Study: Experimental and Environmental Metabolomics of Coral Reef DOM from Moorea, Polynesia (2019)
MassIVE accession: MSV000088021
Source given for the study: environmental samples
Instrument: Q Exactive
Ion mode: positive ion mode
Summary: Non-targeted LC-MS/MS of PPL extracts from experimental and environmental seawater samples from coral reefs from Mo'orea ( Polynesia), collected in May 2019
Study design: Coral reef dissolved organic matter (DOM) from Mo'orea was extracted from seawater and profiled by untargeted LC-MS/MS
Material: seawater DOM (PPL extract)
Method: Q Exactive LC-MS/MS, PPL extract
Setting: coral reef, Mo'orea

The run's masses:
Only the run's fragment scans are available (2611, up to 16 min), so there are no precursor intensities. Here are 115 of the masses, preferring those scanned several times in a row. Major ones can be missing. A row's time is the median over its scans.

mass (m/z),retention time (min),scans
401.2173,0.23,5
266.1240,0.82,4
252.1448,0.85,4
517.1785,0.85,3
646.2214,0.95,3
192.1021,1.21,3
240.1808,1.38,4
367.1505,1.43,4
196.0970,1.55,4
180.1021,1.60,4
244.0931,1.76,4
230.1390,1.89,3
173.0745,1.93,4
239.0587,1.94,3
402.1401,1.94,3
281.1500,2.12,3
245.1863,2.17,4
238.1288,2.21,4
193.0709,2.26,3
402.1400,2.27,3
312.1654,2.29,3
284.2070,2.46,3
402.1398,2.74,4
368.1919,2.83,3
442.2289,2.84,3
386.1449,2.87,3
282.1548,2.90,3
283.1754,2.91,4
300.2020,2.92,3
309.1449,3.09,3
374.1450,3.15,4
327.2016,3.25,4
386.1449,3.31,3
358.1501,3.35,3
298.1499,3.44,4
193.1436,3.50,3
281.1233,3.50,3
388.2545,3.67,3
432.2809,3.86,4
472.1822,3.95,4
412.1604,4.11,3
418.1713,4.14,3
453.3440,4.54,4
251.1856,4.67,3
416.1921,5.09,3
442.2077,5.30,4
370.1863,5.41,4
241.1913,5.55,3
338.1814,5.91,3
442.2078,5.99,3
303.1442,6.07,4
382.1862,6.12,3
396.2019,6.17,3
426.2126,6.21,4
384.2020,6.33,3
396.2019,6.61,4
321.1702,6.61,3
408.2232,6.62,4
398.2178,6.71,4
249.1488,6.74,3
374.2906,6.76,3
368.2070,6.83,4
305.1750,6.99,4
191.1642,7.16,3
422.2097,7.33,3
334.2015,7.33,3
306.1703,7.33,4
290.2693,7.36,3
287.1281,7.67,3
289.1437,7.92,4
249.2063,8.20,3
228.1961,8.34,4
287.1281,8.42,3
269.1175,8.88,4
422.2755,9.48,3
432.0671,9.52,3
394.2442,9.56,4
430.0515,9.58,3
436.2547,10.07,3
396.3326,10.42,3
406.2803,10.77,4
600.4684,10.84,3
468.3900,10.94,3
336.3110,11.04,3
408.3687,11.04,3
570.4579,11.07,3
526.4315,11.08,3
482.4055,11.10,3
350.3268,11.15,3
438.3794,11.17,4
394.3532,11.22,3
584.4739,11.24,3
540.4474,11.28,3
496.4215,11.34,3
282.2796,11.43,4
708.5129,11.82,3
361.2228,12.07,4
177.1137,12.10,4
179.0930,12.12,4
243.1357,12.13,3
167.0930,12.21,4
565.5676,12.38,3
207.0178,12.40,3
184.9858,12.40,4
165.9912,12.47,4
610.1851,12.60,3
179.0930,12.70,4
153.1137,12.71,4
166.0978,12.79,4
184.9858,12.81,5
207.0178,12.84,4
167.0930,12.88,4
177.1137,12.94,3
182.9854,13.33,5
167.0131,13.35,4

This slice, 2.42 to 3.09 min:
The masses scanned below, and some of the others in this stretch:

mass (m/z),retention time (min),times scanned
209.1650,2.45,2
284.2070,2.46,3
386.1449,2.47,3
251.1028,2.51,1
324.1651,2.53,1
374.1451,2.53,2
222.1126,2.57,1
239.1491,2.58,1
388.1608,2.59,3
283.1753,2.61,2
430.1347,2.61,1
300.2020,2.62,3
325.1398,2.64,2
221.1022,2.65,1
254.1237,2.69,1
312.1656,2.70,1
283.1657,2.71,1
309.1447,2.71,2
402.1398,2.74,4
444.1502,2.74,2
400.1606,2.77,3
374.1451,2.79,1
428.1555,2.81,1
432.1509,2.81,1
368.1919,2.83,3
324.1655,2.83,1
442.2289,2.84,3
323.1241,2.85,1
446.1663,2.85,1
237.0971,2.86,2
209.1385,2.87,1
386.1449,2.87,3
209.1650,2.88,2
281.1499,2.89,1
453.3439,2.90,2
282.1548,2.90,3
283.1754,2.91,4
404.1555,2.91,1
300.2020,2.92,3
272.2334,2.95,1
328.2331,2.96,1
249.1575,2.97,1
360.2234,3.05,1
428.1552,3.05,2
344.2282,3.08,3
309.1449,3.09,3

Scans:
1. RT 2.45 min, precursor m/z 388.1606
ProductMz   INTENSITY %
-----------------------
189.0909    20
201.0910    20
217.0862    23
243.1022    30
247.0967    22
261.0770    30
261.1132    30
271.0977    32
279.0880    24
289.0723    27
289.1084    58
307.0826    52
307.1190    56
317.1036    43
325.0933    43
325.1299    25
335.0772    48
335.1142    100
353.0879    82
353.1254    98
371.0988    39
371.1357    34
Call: Likely formula C17H22O9 ([M+NH4]+, ion C17H26NO9+). Confidence 0.99.
Annotated peaks:
189.0909 C12H13O2+ (C5H13NO7 lost)
201.0910 C13H13O2+
243.1022 C15H15O3+
247.0967 C14H15O4+
261.0770 C14H13O5+
261.1132 C15H17O4+
271.0977 C16H15O4+
289.1084 C16H17O5+
307.0826 C15H15O7+
307.1190 C16H19O6+
325.0933 C15H17O8+

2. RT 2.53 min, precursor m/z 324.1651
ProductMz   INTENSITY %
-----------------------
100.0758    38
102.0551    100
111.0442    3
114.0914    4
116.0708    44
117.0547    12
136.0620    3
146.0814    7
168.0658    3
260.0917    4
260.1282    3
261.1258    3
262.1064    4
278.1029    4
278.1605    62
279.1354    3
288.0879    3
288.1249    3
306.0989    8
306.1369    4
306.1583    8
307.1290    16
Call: Candidate ion formulas, none certain: C13H26NO8+ 0.88. If right, neutral C13H25NO8, [M+H]+. Assuming C13H26NO8+: fragment formulas: 278.1605 C12H24NO6+, 146.0814 C6H12NO3+, 117.0547 C5H9O3+, 116.0708 C5H10NO2+, 102.0551 C4H8NO2+, 100.0758 C5H10NO+. Precursor loses CH2O2 to 278.1605.

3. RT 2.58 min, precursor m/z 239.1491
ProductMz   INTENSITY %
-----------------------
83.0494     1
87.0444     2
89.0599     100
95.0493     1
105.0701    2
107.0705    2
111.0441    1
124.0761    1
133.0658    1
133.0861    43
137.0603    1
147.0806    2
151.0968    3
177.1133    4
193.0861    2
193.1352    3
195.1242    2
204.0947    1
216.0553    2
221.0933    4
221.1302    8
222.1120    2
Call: [M+H]+ of C10H22O6, probably pentaethylene glycol, OCCOCCOCCOCCOCCO. Confidence 0.83. Likely class: Organooxygen compounds.
Possible structures for C10H22O6 [M+H]+ (probability):
pentaethylene glycol, OCCOCCOCCOCCOCCO (0.83)
other (0.17)
Annotated peaks:
89.0599 C4H9O2+ (*CCOCCO)
133.0861 C6H13O3+ (*CCOCCOCCO)

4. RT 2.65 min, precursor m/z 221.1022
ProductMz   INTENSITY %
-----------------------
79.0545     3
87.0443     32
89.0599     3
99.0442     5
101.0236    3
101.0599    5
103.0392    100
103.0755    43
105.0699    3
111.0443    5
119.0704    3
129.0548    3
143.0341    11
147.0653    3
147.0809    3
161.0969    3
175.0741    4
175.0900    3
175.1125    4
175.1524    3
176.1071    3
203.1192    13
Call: Ion formula C9H17O6+; adduct and structure open. Confidence 1.00.
Annotated peaks:
87.0443 C4H7O2+ (C5H10O4 lost)
99.0442 C5H7O2+ (C4H10O4 lost)
101.0599 C5H9O2+ (C4H8O4 lost)
103.0392 C4H7O3+ (C5H10O3 lost)
103.0755 C5H11O2+ (C4H6O4 lost)
111.0443 C6H7O2+
143.0341 C6H7O4+

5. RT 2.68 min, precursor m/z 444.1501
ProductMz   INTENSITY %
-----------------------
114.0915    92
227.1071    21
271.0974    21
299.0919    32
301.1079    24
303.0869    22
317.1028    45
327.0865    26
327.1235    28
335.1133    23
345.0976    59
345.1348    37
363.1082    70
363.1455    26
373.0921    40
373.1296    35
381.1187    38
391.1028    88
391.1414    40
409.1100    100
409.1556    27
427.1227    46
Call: Ion formula C19H26NO11+; adduct and structure open. Confidence 1.00.
Annotated peaks:
227.1071 C15H15O2+
271.0974 C16H15O4+
299.0919 C17H15O5+
301.1079 C17H17O5+
303.0869 C16H15O6+
317.1028 C17H17O6+
327.0865 C18H15O6+
335.1133 C17H19O7+ (C2H7NO4 lost)
345.0976 C18H17O7+
363.1082 C18H19O8+
373.0921 C19H17O8+
381.1187 C18H21O9+ (CH5NO2 lost)
391.1028 C19H19O9+ (2 H2O + NH3 lost)
427.1227 C19H23O11+ (NH3 lost)

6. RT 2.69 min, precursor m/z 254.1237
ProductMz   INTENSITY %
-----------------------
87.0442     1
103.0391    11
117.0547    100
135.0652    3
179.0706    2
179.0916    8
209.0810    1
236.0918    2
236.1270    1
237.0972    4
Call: Likely formula C9H16O7 ([M+NH4]+, ion C9H20NO7+). Confidence 0.99. Likely class: Carboxylic acids and derivatives.
Annotated peaks:
103.0391 C4H7O3+ (C5H13NO4 lost)
117.0547 C5H9O3+ (C4H11NO4 lost)
179.0916 C7H15O5+ (C2H5NO2 lost)

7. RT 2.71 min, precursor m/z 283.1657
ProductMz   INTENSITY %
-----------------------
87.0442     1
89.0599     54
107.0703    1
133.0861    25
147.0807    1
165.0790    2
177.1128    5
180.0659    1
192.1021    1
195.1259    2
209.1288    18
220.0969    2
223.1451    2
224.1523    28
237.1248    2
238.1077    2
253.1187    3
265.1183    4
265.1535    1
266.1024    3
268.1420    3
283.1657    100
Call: Tentative composition C14H23N2O4+. This ion alone may not settle the call. Confidence 0.89.
Annotated peaks:
209.1288 C11H17N2O2+ (C3H6O2 lost)
224.1523 C12H20N2O2+•
253.1187 C12H17N2O4+ (C2H6 lost)
283.1657 precursor

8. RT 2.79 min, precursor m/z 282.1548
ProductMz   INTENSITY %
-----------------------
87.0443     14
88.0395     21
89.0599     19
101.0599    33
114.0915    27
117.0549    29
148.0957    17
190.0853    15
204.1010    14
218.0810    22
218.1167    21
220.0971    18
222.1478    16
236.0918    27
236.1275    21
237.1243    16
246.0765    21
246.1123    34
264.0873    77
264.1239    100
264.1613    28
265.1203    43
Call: Ion formula C11H24NO7+; adduct and structure open. A better scan would help confirm this.

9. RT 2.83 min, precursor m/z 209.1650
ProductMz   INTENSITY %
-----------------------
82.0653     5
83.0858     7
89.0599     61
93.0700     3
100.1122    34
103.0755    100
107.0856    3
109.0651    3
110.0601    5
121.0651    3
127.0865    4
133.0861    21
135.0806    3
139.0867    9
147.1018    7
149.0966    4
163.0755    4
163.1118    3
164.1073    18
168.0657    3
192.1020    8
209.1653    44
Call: Ion formula C12H21N2O+; adduct and structure open. A better scan would help confirm this. Some main peaks are unassigned, so the spectrum may be mixed.

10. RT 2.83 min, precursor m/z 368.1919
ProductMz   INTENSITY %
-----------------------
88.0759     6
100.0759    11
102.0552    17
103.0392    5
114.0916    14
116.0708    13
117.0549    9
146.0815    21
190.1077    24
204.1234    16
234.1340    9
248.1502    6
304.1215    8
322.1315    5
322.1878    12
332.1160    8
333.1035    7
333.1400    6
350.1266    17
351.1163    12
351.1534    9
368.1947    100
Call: Small ions: 146.0815 C6H12NO3+, 117.0549 C5H9O3+, 116.0708 C5H10NO2+, 114.0916 C6H12NO+, 103.0392 C4H7O3+, 102.0552 C4H8NO2+, 100.0759 C5H10NO+, 88.0759 C4H10NO+.

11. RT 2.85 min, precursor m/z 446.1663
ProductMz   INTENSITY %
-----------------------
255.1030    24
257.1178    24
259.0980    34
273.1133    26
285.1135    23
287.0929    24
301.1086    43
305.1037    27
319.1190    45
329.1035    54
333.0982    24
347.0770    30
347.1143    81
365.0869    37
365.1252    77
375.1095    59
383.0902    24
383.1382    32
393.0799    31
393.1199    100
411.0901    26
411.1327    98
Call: Likely formula C19H24O11 ([M+NH4]+, ion C19H28NO11+).

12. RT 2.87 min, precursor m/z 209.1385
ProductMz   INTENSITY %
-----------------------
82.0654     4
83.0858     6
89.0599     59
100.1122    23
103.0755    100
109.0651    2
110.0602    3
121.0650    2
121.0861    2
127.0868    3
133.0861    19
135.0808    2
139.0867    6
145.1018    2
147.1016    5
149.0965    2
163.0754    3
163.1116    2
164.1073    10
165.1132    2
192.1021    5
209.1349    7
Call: Tentatively COCCOCCOCCOCCO (C9H20O5, [M+H]+). Confidence 0.57.
Possible structures for C9H20O5 [M+H]+ (probability):
COCCOCCOCCOCCO (0.57)
other (0.43)
Annotated peaks:
83.0858 C6H11+
89.0599 C4H9O2+ (C5H12O3 lost)
103.0755 C5H11O2+ (C4H10O3 lost)
133.0861 C6H13O3+ (C3H8O2 lost)
147.1016 C7H15O3+ (C2H6O2 lost)

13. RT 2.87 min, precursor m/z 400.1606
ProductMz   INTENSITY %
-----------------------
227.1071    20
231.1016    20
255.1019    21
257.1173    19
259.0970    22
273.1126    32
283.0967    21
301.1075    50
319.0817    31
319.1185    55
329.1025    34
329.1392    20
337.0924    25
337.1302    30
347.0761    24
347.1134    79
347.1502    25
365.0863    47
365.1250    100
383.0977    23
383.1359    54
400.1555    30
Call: Likely formula C18H22O9 ([M+NH4]+, ion C18H26NO9+). Confidence 0.99.
Annotated peaks:
227.1071 C15H15O2+
231.1016 C14H15O3+ (C4H11NO6 lost)
255.1019 C16H15O3+
257.1173 C16H17O3+
259.0970 C15H15O4+
273.1126 C16H17O4+
283.0967 C17H15O4+
301.1075 C17H17O5+
319.0817 C16H15O7+
319.1185 C17H19O6+
329.1025 C18H17O6+
337.0924 C16H17O8+
347.1134 C18H19O7+ (2 H2O + NH3 lost)

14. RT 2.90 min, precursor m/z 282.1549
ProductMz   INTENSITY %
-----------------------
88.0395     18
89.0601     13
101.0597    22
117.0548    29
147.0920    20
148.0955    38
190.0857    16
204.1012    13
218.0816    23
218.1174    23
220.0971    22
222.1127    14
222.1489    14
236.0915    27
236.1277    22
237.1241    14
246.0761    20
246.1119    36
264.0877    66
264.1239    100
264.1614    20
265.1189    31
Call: Ion formula C11H24NO7+; adduct and structure open. A better scan would help confirm this.

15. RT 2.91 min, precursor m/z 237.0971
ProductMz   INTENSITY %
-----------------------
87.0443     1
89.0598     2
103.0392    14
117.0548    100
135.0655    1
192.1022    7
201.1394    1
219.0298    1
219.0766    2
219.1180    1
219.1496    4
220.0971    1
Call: Likely formula C9H16O7 ([M+H]+, ion C9H17O7+). Confidence 0.97. Likely class: Carboxylic acids and derivatives.
Annotated peaks:
103.0392 C4H7O3+ (C5H10O4 lost)
117.0548 C5H9O3+ (C4H8O4 lost)

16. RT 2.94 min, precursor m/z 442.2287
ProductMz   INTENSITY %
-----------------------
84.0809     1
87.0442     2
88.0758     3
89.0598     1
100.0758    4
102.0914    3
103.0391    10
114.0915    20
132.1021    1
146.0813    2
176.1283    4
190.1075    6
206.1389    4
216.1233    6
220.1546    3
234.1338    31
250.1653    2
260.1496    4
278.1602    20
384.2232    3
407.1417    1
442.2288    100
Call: Tentative composition C18H36NO11+. This ion alone may not settle the call. Confidence 0.79.
Annotated peaks:
84.0809 C5H10N+
87.0442 C4H7O2+
88.0758 C4H10NO+
100.0758 C5H10NO+
102.0914 C5H12NO+
103.0391 C4H7O3+
114.0915 C6H12NO+
146.0813 C6H12NO3+
176.1283 C8H18NO3+
190.1075 C8H16NO4+
206.1389 C9H20NO4+
216.1233 C10H18NO4+
220.1546 C10H22NO4+
234.1338 C10H20NO5+
250.1653 C11H24NO5+ (C7H12O6 lost)
260.1496 C12H22NO5+ (C6H14O6 lost)
278.1602 C12H24NO6+ (C6H12O5 lost)
384.2232 C16H34NO9+ (C2H2O2 lost)
442.2288 precursor

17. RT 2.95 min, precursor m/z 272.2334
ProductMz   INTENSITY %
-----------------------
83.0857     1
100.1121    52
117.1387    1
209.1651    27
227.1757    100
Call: Tentative composition C14H30N3O2+. A better scan would help confirm this. Confidence 0.73.
Annotated peaks:
100.1121 C6H14N+ (C8H16N2O2 lost)
209.1651 C12H21N2O+
227.1757 C12H23N2O2+ (C2H7N lost)

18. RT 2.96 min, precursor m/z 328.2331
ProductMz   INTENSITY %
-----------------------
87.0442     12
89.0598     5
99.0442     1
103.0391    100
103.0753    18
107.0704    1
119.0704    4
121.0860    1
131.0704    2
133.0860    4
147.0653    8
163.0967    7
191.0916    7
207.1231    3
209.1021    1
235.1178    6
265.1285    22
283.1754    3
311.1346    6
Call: Likely formula C14H30O7 ([M+NH4]+, ion C14H34NO7+). A better scan would help confirm this. Confidence 0.75.
Annotated peaks:
87.0442 C4H7O2+
89.0598 C4H9O2+
103.0391 C4H7O3+
103.0753 C5H11O2+
133.0860 C6H13O3+
147.0653 C6H11O4+
163.0967 C7H15O4+

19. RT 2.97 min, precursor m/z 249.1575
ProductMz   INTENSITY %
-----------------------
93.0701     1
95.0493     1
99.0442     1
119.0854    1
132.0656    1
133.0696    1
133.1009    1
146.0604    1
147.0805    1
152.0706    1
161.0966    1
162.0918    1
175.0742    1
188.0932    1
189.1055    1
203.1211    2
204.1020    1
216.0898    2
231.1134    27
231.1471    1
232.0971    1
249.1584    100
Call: Tentative composition C12H22N2NaO2+. This ion alone may not settle the call.

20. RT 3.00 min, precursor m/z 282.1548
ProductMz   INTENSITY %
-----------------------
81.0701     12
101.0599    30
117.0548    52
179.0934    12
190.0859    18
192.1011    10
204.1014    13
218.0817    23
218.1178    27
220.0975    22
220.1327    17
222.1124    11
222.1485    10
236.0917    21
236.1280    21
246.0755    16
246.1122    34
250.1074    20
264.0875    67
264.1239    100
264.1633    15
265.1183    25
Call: Ion formula C11H24NO7+; adduct and structure open. A better scan would help confirm this.

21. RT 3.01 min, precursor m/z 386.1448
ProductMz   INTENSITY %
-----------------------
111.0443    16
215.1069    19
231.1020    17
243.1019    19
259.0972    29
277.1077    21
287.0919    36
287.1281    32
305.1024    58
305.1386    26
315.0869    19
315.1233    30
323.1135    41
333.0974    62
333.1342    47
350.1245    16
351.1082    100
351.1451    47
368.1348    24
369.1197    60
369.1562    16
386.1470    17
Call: Ion formula C17H24NO9+; adduct and structure open. Confidence 1.00.
Annotated peaks:
111.0443 C6H7O2+
215.1069 C14H15O2+ (C3H9NO7 lost)
231.1020 C14H15O3+ (C3H9NO6 lost)
243.1019 C15H15O3+
259.0972 C15H15O4+
277.1077 C15H17O5+ (C2H7NO4 lost)
287.0919 C16H15O5+
305.1024 C16H17O6+
315.0869 C17H15O6+
323.1135 C16H19O7+ (CH5NO2 lost)
333.0974 C17H17O7+ (2 H2O + NH3 lost)
350.1245 C17H20NO7+ (2 H2O lost)
351.1082 C17H19O8+ (H2O + NH3 lost)
368.1348 C17H22NO8+ (H2O lost)
369.1197 C17H21O9+ (NH3 lost)
386.1470 precursor

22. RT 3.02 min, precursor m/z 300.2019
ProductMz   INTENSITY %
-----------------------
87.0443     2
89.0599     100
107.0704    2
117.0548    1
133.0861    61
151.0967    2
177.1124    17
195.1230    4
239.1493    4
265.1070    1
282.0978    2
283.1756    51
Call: C12H26O7, seen as [M+NH4]+; assigned to Hexaethylene glycol, OCCOCCOCCOCCOCCOCCO. Confidence 0.95. Likely class: Organooxygen compounds.
Possible structures for C12H26O7 [M+NH4]+ (probability):
Hexaethylene glycol, OCCOCCOCCOCCOCCOCCO (0.95)
other (0.05)
Annotated peaks:
89.0599 C4H9O2+ (*CCOCCO)
133.0861 C6H13O3+ (*CCOCCOCCO)
283.1756 C12H27O7+ (NH3 lost)

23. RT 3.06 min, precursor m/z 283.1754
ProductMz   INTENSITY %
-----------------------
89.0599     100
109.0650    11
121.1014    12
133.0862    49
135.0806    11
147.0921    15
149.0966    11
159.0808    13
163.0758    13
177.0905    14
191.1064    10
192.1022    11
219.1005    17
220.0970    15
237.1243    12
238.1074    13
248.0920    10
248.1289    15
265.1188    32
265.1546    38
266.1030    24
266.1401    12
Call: Elutes with scan 22, and the two masses fit one molecule, C12H26O7, as [M+NH4]+ there and [M+H]+ here. Going by this scan only: Small ions: 147.0921 C9H11N2+, 133.0862 C6H13O3+, 89.0599 C4H9O2+. Commonly read as 133.0862 (polyethylene glycol unit), 89.0599 (polyethylene glycol unit), though other structures fit.

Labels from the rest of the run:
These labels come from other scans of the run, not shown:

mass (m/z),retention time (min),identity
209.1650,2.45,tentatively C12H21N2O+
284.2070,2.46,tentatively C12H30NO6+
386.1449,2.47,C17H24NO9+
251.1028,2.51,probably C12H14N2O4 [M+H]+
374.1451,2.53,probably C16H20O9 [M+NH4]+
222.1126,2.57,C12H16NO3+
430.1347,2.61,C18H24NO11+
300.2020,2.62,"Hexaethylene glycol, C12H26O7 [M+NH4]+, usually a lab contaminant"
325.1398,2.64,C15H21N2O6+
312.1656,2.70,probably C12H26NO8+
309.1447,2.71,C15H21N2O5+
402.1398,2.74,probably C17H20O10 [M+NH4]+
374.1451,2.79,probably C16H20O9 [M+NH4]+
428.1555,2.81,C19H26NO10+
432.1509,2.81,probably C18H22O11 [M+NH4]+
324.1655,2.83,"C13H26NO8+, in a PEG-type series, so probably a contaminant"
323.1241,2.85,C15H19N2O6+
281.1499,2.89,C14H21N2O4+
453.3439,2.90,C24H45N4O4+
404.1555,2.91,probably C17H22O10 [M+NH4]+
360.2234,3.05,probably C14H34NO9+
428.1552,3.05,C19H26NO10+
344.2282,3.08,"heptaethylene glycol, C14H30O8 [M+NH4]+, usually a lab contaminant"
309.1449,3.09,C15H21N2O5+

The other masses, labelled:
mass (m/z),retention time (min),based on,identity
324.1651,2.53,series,"probably an ethoxylated polymer, one of a series 44.026 Da apart in neutral mass"
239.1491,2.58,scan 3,"likely pentaethylene glycol, C10H22O6 [M+H]+, usually a lab contaminant"
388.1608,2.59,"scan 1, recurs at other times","probably C17H22O9 [M+NH4]+ (perhaps background, or a peak's tail)"
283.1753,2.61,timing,"probably [M+H]+ of the molecule that gives 300.2020 (Hexaethylene glycol), usually a lab contaminant"
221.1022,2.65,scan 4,C9H17O6+
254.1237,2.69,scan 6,probably C9H16O7 [M+NH4]+
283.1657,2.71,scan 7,tentatively C14H23N2O4+
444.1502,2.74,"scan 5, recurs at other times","C19H26NO11+ (perhaps background, or a peak's tail)"
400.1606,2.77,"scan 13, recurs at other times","probably C18H22O9 [M+NH4]+ (perhaps background, or a peak's tail)"
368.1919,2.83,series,"probably an ethoxylated polymer, one of a series 44.026 Da apart in neutral mass"
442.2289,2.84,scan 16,tentatively C18H36NO11+
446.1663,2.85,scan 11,probably C19H24O11 [M+NH4]+
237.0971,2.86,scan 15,probably C9H16O7 [M+H]+
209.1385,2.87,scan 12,"tentatively COCCOCCOCCOCCO, C9H20O5 [M+H]+, usually a lab contaminant"
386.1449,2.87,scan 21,C17H24NO9+
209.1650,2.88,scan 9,probably C12H21N2O+ (the spectrum may be mixed)
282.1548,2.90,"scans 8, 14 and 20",probably C11H24NO7+
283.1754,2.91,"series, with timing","probably [M+H]+ of the molecule that gives 300.2020 (Hexaethylene glycol), usually a lab contaminant"
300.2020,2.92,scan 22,"Hexaethylene glycol, C12H26O7 [M+NH4]+, usually a lab contaminant"
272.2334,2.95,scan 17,tentatively C14H30N3O2+
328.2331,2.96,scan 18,probably C14H30O7 [M+NH4]+
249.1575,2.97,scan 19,tentatively C12H22N2NaO2+

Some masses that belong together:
- At 2.62 min, 2 masses probably come from one molecule, Hexaethylene glycol (C12H26O7), usually a lab contaminant: 300.2020 [M+NH4]+ and 283.1753 [M+H]+.
- At 2.92 min, 2 masses probably come from one molecule, Hexaethylene glycol (C12H26O7), usually a lab contaminant: 300.2020 [M+NH4]+ and 283.1754 [M+H]+.